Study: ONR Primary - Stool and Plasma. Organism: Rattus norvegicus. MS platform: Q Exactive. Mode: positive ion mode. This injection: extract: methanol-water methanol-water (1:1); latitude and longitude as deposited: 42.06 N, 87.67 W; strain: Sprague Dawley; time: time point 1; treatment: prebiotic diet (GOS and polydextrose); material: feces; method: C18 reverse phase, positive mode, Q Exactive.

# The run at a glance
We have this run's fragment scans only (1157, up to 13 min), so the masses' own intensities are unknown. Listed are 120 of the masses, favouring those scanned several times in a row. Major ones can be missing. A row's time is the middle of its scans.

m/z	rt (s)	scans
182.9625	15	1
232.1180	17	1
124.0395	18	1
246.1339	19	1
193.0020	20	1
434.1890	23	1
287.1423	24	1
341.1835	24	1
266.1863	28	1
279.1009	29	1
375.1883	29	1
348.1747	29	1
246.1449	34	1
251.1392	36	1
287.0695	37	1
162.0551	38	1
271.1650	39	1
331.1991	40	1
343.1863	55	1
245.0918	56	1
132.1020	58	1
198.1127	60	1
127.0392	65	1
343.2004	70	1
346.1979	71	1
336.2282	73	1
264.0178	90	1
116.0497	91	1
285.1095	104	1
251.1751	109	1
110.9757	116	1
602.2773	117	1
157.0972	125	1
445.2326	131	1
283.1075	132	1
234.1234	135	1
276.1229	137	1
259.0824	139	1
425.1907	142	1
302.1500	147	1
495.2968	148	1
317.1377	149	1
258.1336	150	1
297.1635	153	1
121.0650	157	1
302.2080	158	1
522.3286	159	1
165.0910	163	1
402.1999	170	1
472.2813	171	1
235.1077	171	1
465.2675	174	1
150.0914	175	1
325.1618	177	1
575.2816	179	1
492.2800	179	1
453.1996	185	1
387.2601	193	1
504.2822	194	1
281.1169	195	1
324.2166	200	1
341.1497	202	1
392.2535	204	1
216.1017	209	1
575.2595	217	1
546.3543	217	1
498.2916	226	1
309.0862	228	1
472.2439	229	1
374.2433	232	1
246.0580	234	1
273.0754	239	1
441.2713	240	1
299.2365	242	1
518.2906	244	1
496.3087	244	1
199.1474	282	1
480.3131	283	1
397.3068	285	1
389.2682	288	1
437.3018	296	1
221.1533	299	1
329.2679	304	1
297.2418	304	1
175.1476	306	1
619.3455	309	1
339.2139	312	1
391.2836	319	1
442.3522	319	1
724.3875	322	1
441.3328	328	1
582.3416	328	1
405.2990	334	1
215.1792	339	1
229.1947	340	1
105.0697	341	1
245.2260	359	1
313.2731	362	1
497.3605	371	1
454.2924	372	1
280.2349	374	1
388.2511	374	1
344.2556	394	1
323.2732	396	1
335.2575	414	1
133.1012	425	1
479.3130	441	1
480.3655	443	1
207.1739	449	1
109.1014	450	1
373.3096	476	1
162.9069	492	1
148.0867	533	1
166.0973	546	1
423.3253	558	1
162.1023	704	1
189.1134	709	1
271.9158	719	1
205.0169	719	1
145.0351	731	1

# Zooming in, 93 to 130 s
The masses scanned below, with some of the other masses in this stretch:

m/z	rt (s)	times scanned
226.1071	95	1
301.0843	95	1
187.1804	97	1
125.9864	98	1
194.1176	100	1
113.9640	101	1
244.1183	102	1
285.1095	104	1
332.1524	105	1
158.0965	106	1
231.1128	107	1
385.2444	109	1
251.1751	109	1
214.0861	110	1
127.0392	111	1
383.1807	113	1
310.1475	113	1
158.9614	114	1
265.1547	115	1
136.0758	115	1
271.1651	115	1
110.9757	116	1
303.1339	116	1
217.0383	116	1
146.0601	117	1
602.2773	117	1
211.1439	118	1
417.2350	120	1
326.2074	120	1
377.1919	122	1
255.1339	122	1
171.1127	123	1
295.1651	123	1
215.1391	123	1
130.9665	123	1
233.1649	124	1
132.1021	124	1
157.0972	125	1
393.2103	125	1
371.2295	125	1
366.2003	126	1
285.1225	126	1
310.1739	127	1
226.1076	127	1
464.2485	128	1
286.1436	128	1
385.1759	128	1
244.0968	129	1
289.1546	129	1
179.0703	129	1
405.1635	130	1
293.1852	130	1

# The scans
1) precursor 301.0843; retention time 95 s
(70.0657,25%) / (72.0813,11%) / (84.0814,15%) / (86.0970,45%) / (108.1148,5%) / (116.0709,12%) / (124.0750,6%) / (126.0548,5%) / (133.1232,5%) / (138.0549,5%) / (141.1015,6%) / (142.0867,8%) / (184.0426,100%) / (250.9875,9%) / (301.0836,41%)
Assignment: Ion formula probably C12H17N2O5S+. Estimated probability 0.79.
Assigned peaks: 70.0657 = C4H8N+; 72.0813 = C4H10N+; 84.0814 = C5H10N+; 86.0970 = C5H12N+; 116.0709 = C5H10NO2+; 124.0750 = C7H10NO+; 126.0548 = C6H8NO2+; 138.0549 = C7H8NO2+; 142.0867 = C7H12NO2+; 184.0426 = C8H10NO2S+; 301.0836 = C12H17N2O5S+ precursor

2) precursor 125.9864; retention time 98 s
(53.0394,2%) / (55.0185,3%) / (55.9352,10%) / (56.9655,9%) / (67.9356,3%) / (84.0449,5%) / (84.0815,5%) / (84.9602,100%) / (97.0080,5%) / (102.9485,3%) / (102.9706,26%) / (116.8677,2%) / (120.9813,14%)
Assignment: Reads as calcium adduct ion (CaC3H4NO2+). Estimated probability 0.65.

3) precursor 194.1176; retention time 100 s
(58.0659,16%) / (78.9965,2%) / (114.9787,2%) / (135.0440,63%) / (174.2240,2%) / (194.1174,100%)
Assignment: Ion C11H16NO2+, likely [M+H]+ of C11H15NO2; structure open. Estimated probability 0.91.
Assigned peaks: 58.0659 = C3H8N+; 135.0440 = C8H7O2+ (loss of C3H9N); 194.1174 = C11H16NO2+ precursor
Ranked candidates for C11H15NO2 [M+H]+: 0.22 1,3-Benzodioxolylbutanamine, CCC(N)Cc1ccc2c(c1)OCO2; 0.05 3-[[ethyl(methyl)amino]methyl]benzoic acid, CCN(C)Cc1cccc(C(=O)O)c1; 0.03 CNC(C)Cc1cccc(C(=O)O)c1 (in silico); 0.70 something else

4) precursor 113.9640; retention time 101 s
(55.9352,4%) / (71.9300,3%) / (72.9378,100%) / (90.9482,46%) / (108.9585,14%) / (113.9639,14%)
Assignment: Reads as iron adduct ion (FeC2H4NO+). Estimated probability 0.97.

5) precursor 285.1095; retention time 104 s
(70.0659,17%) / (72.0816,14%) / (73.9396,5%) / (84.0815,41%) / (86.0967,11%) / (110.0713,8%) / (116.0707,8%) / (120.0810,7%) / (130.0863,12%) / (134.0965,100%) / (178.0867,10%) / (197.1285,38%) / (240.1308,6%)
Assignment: By mass alone: 134.0965 C9H12N+, 130.0863 C6H12NO2+, 120.0810 C8H10N+, 116.0707 C5H10NO2+, 110.0713 C5H8N3+, 86.0967 C5H12N+, 84.0815 C5H10N+, 72.0816 C4H10N+, 70.0659 C4H8N+.

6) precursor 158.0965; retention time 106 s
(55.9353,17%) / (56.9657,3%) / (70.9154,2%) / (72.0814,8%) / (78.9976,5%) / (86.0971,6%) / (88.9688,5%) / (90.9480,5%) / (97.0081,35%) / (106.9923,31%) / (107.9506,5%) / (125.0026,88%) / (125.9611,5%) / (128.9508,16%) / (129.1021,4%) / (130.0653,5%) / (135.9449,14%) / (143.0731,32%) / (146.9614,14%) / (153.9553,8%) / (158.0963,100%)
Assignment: Composition C11H12N+; not identified further. Possibly formed in the source. Much of the strong signal is not assigned to this ion.

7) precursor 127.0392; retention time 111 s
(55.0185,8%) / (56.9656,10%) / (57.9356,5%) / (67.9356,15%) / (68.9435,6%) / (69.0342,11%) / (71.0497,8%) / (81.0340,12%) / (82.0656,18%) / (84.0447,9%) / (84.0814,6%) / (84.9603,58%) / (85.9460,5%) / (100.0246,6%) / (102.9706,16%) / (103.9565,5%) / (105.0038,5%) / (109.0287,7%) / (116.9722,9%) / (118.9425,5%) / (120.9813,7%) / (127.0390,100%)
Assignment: Neutral losses: H2O to 109.0287, CH2O2 to 81.0340. By mass alone: 109.0287 C6H5O2+, 81.0340 C5H5O+, 71.0497 C4H7O+, 69.0342 C4H5O+, 55.0185 C3H3O+.

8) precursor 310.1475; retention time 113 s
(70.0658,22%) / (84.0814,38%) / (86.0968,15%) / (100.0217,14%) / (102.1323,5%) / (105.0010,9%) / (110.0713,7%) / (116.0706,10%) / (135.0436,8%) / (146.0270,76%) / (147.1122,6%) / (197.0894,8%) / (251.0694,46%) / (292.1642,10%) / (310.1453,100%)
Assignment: By mass alone: 116.0706 C5H10NO2+, 110.0713 C5H8N3+, 86.0968 C5H12N+, 84.0814 C5H10N+, 70.0658 C4H8N+.

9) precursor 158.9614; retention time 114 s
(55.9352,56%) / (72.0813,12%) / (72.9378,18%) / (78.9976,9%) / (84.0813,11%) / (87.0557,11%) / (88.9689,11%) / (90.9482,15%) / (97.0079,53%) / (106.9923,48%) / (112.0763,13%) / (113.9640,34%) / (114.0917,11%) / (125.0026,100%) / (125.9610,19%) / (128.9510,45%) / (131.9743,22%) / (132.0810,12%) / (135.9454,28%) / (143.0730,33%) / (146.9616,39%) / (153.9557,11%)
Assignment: Likely salt cluster ion. Estimated probability 0.80.

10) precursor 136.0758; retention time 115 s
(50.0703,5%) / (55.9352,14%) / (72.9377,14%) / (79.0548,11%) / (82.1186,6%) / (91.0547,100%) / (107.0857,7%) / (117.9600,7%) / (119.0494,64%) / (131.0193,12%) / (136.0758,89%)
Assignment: Composition C8H10NO+; not identified further. Estimated probability 1.00.
Assigned peaks: 79.0548 = C6H7+ (loss of C2H3NO); 91.0547 = C7H7+ (loss of CH3NO); 119.0494 = C8H7O+ (loss of NH3); 136.0758 = C8H10NO+ precursor

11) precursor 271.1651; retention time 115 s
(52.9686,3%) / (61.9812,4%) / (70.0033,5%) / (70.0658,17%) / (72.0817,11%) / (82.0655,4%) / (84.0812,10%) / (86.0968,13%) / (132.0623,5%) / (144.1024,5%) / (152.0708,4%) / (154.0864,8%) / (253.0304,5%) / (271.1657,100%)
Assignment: Ion C13H23N2O4+, likely [M+H]+ of C13H22N2O4; structure open. Estimated probability 0.72.
Assigned peaks: 70.0658 = C4H8N+; 72.0817 = C4H10N+; 82.0655 = C5H8N+; 84.0812 = C5H10N+; 86.0968 = C5H12N+; 144.1024 = C7H14NO2+; 152.0708 = C8H10NO2+; 154.0864 = C8H12NO2+; 271.1657 = C13H23N2O4+ precursor
Ranked candidates for C13H22N2O4 [M+H]+: 0.07 CC(C)C1NC(=O)COC(=O)C(C(C)C)N(C)C1=O (in silico); 0.05 CCC1C(=O)OCC(=O)NC(CC(C)C)C(=O)N1C (in silico); 0.88 something else

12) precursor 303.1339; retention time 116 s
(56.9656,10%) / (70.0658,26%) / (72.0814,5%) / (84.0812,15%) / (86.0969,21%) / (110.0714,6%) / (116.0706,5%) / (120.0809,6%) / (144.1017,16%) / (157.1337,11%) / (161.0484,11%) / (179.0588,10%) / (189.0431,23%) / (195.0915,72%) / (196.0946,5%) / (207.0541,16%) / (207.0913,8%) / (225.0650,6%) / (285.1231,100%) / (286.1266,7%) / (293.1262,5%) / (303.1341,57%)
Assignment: Tentatively Aspergillspin B, OCC(O)C(O)CC(O)c1nccc2c1[nH]c1ccccc12 (C16H18N2O4, [M+H]+). Estimated probability 0.51.
Assigned peaks: 70.0658 = C4H8N+; 72.0814 = C4H10N+; 84.0812 = C5H10N+; 86.0969 = C5H12N+; 116.0706 = C5H10NO2+; 120.0809 = C8H10N+; 144.1017 = C7H14NO2+; 161.0484 = C9H7NO2+•; 179.0588 = C9H9NO3+•; 189.0431 = C10H7NO3+•; 195.0915 = C13H11N2+; 207.0913 = C14H11N2+; 285.1231 = C16H17N2O3+ (loss of H2O); 303.1341 = C16H19N2O4+ precursor
Ranked candidates for C16H18N2O4 [M+H]+: 0.51 Aspergillspin B, OCC(O)C(O)CC(O)c1nccc2c1[nH]c1ccccc12; 0.49 something else

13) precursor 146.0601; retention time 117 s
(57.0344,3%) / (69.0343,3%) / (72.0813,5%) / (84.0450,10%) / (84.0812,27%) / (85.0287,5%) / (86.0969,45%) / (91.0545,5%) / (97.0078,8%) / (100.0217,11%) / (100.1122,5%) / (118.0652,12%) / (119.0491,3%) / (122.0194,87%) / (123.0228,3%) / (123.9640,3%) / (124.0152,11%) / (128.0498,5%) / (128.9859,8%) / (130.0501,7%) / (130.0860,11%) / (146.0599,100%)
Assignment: Ion formula probably C9H8NO+. Possibly formed in the source. Much of the strong signal is not assigned to this ion.

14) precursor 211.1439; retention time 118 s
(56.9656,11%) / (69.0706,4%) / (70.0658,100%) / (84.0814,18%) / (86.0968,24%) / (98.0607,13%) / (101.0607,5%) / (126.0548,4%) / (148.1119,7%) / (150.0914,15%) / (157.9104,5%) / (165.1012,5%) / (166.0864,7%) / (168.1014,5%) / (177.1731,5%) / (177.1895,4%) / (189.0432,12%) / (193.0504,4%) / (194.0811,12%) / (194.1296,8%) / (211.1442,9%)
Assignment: Ion C11H19N2O2+, likely [M+H]+ of C11H18N2O2; structure open. Estimated probability 0.70.
Assigned peaks: 69.0706 = C5H9+; 70.0658 = C4H8N+; 84.0814 = C5H10N+; 86.0968 = C5H12N+; 98.0607 = C5H8NO+; 101.0607 = C5H9O2+; 126.0548 = C6H8NO2+ (loss of C5H11N); 148.1119 = C10H14N+ (loss of CH5NO2); 150.0914 = C9H12NO+ (loss of C2H7NO); 166.0864 = C9H12NO2+ (loss of C2H7N); 168.1014 = C9H14NO2+ (loss of C2H5N); 211.1442 = C11H19N2O2+ precursor
Ranked candidates: 0.09 Pro-ile, CCC(C)C(NC(=O)C1CCCN1)C(=O)O as [M+H-H2O]+; 0.06 Cyclo(proline-leucine), CC(C)CC1NC(=O)C2CCCN2C1=O as [M+H]+; 0.85 something else

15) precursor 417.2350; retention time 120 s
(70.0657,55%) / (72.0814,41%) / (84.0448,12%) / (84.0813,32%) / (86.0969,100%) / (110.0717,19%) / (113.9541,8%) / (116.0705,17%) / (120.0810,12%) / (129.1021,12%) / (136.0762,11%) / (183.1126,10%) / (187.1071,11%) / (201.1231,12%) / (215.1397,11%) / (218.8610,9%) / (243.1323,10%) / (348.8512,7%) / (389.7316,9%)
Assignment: Ion formula probably C18H33N4O7+. Estimated probability 0.66.
Assigned peaks: 70.0657 = C4H8N+; 72.0814 = C4H10N+; 84.0448 = C4H6NO+; 84.0813 = C5H10N+; 86.0969 = C5H12N+; 110.0717 = C5H8N3+; 116.0705 = C5H10NO2+; 120.0810 = C8H10N+; 129.1021 = C6H13N2O+; 136.0762 = C8H10NO+; 183.1126 = C9H15N2O2+; 187.1071 = C8H15N2O3+; 201.1231 = C9H17N2O3+; 215.1397 = C10H19N2O3+

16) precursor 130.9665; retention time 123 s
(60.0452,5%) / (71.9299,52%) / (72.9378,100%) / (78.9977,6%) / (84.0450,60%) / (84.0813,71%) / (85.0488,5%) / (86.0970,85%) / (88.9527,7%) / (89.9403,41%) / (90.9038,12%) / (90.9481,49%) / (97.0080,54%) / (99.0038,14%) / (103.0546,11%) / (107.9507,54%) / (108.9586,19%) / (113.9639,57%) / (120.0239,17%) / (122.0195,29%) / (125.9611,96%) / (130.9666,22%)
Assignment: Likely inorganic or metal-containing ion. Estimated probability 0.80.

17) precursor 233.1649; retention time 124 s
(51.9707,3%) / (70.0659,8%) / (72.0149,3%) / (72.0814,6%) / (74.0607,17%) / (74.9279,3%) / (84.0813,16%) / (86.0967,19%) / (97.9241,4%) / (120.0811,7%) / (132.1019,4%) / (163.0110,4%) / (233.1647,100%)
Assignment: Ion C14H21N2O+, likely [M+H]+ of C14H20N2O; structure open. This scan alone may not settle the call. Estimated probability 0.74.
Assigned peaks: 70.0659 = C4H8N+; 72.0814 = C4H10N+; 74.0607 = C3H8NO+; 84.0813 = C5H10N+; 86.0967 = C5H12N+; 120.0811 = C8H10N+; 233.1647 = C14H21N2O+ precursor
Ranked candidates for C14H20N2O [M+H]+: 0.08 Cc1cccc(C)c1NC(=O)C1CCCCN1; 0.03 Pyrrocaine, Cc1cccc(C)c1NC(=O)CN1CCCC1; 0.89 something else

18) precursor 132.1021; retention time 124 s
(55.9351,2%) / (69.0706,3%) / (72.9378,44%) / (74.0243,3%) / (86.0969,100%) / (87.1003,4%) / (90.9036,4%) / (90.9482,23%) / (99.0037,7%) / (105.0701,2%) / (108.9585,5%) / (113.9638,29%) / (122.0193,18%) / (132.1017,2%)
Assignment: Tentatively Leucine, CC(C)CC(N)C(=O)O or a related isomer (C6H13NO2, [M+H]+).

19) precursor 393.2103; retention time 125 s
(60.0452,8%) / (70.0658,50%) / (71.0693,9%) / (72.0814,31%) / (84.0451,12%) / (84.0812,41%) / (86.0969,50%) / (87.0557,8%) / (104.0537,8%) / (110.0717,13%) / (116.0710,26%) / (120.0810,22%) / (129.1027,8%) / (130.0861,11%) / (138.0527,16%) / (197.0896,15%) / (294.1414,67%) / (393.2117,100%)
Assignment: Ion C17H30N4NaO5+, likely [M+Na]+ of C17H30N4O5; structure open. Estimated probability 0.80.
Assigned peaks: 60.0452 = C2H6NO+; 70.0658 = C4H8N+; 72.0814 = C4H10N+; 84.0451 = C4H6NO+; 84.0812 = C5H10N+; 86.0969 = C5H12N+; 87.0557 = C3H7N2O+; 110.0717 = C5H8N3+; 116.0710 = C5H10NO2+; 120.0810 = C8H10N+; 129.1027 = C6H13N2O+; 130.0861 = C6H12NO2+; 138.0527 = C5H9NNaO2+; 197.0896 = C7H14N2NaO3+; 393.2117 = C17H30N4NaO5+ precursor

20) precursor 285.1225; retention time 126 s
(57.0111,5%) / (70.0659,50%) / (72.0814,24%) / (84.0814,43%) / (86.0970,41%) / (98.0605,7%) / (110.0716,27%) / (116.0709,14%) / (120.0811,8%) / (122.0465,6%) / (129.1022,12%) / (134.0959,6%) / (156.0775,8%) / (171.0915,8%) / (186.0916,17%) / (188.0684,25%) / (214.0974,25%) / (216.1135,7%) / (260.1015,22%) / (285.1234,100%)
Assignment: Ion formula probably C16H17N2O3+. This ion alone may not settle the call. Estimated probability 0.77.
Assigned peaks: 70.0659 = C4H8N+; 72.0814 = C4H10N+; 84.0814 = C5H10N+; 98.0605 = C5H8NO+; 116.0709 = C5H10NO2+; 120.0811 = C8H10N+; 134.0959 = C9H12N+; 171.0915 = C11H11N2+; 186.0916 = C12H12NO+ (loss of C4H5NO2); 285.1234 = C16H17N2O3+ precursor

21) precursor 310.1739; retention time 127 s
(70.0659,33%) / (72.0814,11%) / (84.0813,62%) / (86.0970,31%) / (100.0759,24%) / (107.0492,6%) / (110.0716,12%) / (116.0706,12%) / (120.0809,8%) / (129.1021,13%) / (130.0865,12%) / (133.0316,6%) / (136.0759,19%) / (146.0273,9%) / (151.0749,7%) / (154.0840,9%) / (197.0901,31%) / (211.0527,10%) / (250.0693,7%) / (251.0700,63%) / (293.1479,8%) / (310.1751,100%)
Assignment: Ion C13H25N3NaO4+, likely [M+Na]+ of C13H25N3O4; structure open. This scan alone may not settle the call. Estimated probability 0.85.
Assigned peaks: 70.0659 = C4H8N+; 72.0814 = C4H10N+; 84.0813 = C5H10N+; 86.0970 = C5H12N+; 100.0759 = C5H10NO+; 107.0492 = C7H7O+; 110.0716 = C5H8N3+; 116.0706 = C5H10NO2+; 120.0809 = C8H10N+; 129.1021 = C6H13N2O+; 130.0865 = C6H12NO2+; 136.0759 = C8H10NO+; 151.0749 = C9H11O2+; 154.0840 = C6H13NNaO2+; 197.0901 = C7H14N2NaO3+; 293.1479 = C13H22N2NaO4+ (loss of NH3); 310.1751 = C13H25N3NaO4+ precursor

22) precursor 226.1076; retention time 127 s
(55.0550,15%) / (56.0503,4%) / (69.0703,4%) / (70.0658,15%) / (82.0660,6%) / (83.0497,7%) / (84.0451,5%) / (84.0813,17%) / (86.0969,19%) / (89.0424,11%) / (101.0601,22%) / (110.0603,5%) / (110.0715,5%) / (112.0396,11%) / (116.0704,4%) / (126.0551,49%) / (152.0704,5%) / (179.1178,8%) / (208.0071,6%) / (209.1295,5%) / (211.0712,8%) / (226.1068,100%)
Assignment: Ion C11H16NO4+, likely [M+H]+ of C11H15NO4; structure open. Estimated probability 0.71.
Assigned peaks: 55.0550 = C4H7+; 56.0503 = C3H6N+; 69.0703 = C5H9+; 70.0658 = C4H8N+; 82.0660 = C5H8N+; 83.0497 = C5H7O+; 84.0451 = C4H6NO+; 84.0813 = C5H10N+; 86.0969 = C5H12N+; 101.0601 = C5H9O2+; 110.0603 = C6H8NO+; 112.0396 = C5H6NO2+; 116.0704 = C5H10NO2+; 126.0551 = C6H8NO2+; 152.0704 = C8H10NO2+ (loss of C3H6O2); 226.1068 = C11H16NO4+ precursor

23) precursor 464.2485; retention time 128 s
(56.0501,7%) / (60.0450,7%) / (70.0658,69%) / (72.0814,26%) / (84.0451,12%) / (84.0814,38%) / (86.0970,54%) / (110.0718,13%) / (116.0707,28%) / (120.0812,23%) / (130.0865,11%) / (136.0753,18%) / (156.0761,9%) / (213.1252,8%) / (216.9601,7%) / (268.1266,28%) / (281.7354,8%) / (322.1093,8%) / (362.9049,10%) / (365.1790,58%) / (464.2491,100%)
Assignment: Ion formula probably C20H35N5NaO6+. This ion alone may not settle the call. Estimated probability 0.72.
Assigned peaks: 56.0501 = C3H6N+; 60.0450 = C2H6NO+; 70.0658 = C4H8N+; 72.0814 = C4H10N+; 84.0451 = C4H6NO+; 84.0814 = C5H10N+; 86.0970 = C5H12N+; 110.0718 = C5H8N3+; 116.0707 = C5H10NO2+; 120.0812 = C8H10N+; 130.0865 = C6H12NO2+; 136.0753 = C8H10NO+; 213.1252 = C13H18NaO+; 365.1790 = C15H26N4NaO5+ (loss of C5H9NO); 464.2491 = C20H35N5NaO6+ precursor

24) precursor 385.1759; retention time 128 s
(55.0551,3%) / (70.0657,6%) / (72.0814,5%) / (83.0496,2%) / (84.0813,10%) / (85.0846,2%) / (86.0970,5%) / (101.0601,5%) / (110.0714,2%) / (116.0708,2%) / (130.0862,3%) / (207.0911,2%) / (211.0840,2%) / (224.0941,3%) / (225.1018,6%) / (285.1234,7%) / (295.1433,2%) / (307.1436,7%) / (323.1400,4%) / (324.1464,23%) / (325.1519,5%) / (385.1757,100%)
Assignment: Tentative formulas, best first: C21H25N2O5+, score 0.68. The first would be C21H24N2O5 as [M+H]+. If C21H25N2O5+: fragments: 323.1400 C19H19N2O3+, 307.1436 C19H19N2O2+, 295.1433 C18H19N2O2+, 285.1234 C16H17N2O3+, 225.1018 C14H13N2O+, 207.0911 C14H11N2+, 130.0862 C6H12NO2+, 116.0708 C5H10NO2+, 101.0601 C5H9O2+, 86.0970 C5H12N+, 84.0813 C5H10N+, 83.0496 C5H7O+, 72.0814 C4H10N+, 70.0657 C4H8N+, 55.0551 C4H7+.

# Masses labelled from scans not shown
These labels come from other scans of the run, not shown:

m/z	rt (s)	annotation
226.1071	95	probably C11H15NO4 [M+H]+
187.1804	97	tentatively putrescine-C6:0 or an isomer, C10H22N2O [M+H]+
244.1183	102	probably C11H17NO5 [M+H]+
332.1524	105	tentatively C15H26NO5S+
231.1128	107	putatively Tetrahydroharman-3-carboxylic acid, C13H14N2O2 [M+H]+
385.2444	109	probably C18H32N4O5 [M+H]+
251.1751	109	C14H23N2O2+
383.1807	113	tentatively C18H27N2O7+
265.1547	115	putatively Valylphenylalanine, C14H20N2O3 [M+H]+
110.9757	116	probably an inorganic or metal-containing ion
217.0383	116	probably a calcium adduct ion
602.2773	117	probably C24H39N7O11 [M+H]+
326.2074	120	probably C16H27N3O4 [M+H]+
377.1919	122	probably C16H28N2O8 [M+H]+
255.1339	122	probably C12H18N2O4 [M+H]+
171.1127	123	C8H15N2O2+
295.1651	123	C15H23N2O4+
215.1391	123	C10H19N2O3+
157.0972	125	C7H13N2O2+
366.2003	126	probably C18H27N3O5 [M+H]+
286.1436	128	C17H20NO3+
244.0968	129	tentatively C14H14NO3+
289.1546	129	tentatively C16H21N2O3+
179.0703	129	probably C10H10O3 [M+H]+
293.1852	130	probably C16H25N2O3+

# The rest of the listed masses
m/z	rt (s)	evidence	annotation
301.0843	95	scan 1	tentatively C12H17N2O5S+
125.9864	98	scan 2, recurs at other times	probably a calcium adduct ion (perhaps background, or a peak's tail)
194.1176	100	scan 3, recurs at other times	probably C11H15NO2 [M+H]+ (perhaps background, or a peak's tail)
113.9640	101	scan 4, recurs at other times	probably an iron adduct ion (perhaps background, or a peak's tail)
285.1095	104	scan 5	not assigned
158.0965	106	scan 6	probably C11H12N+ (the spectrum may be mixed)
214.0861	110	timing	probably [M+H-NH3]+ of the molecule that gives 231.1128 (putatively Tetrahydroharman-3-carboxylic acid)
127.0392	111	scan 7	not assigned
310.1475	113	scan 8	not assigned
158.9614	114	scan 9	probably a salt cluster ion
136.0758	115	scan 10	C8H10NO+
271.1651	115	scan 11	probably C13H22N2O4 [M+H]+
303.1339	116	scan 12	tentatively Aspergillspin B, C16H18N2O4 [M+H]+
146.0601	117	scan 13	tentatively C9H8NO+ (the spectrum may be mixed)
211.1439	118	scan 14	probably C11H18N2O2 [M+H]+
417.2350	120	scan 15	tentatively C18H33N4O7+
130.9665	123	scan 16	probably an inorganic or metal-containing ion
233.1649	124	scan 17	probably C14H20N2O [M+H]+
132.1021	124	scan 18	tentatively Leucine or an isomer, C6H13NO2 [M+H]+
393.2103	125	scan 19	probably C17H30N4O5 [M+Na]+
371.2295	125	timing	probably [M+H]+ of the molecule that gives 393.2103 (C17H30N4O5)
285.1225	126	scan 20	tentatively C16H17N2O3+
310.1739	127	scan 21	probably C13H25N3O4 [M+Na]+
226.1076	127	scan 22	probably C11H15NO4 [M+H]+
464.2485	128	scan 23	tentatively C20H35N5NaO6+
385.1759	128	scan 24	not assigned
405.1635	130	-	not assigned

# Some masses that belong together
- At 107 s, 2 masses probably come from one molecule, putatively Tetrahydroharman-3-carboxylic acid (C13H14N2O2): 231.1128 [M+H]+ and 214.0861 [M+H-NH3]+.
- At 125 s, 2 masses probably come from one molecule, C17H30N4O5: 393.2103 [M+Na]+ and 371.2295 [M+H]+.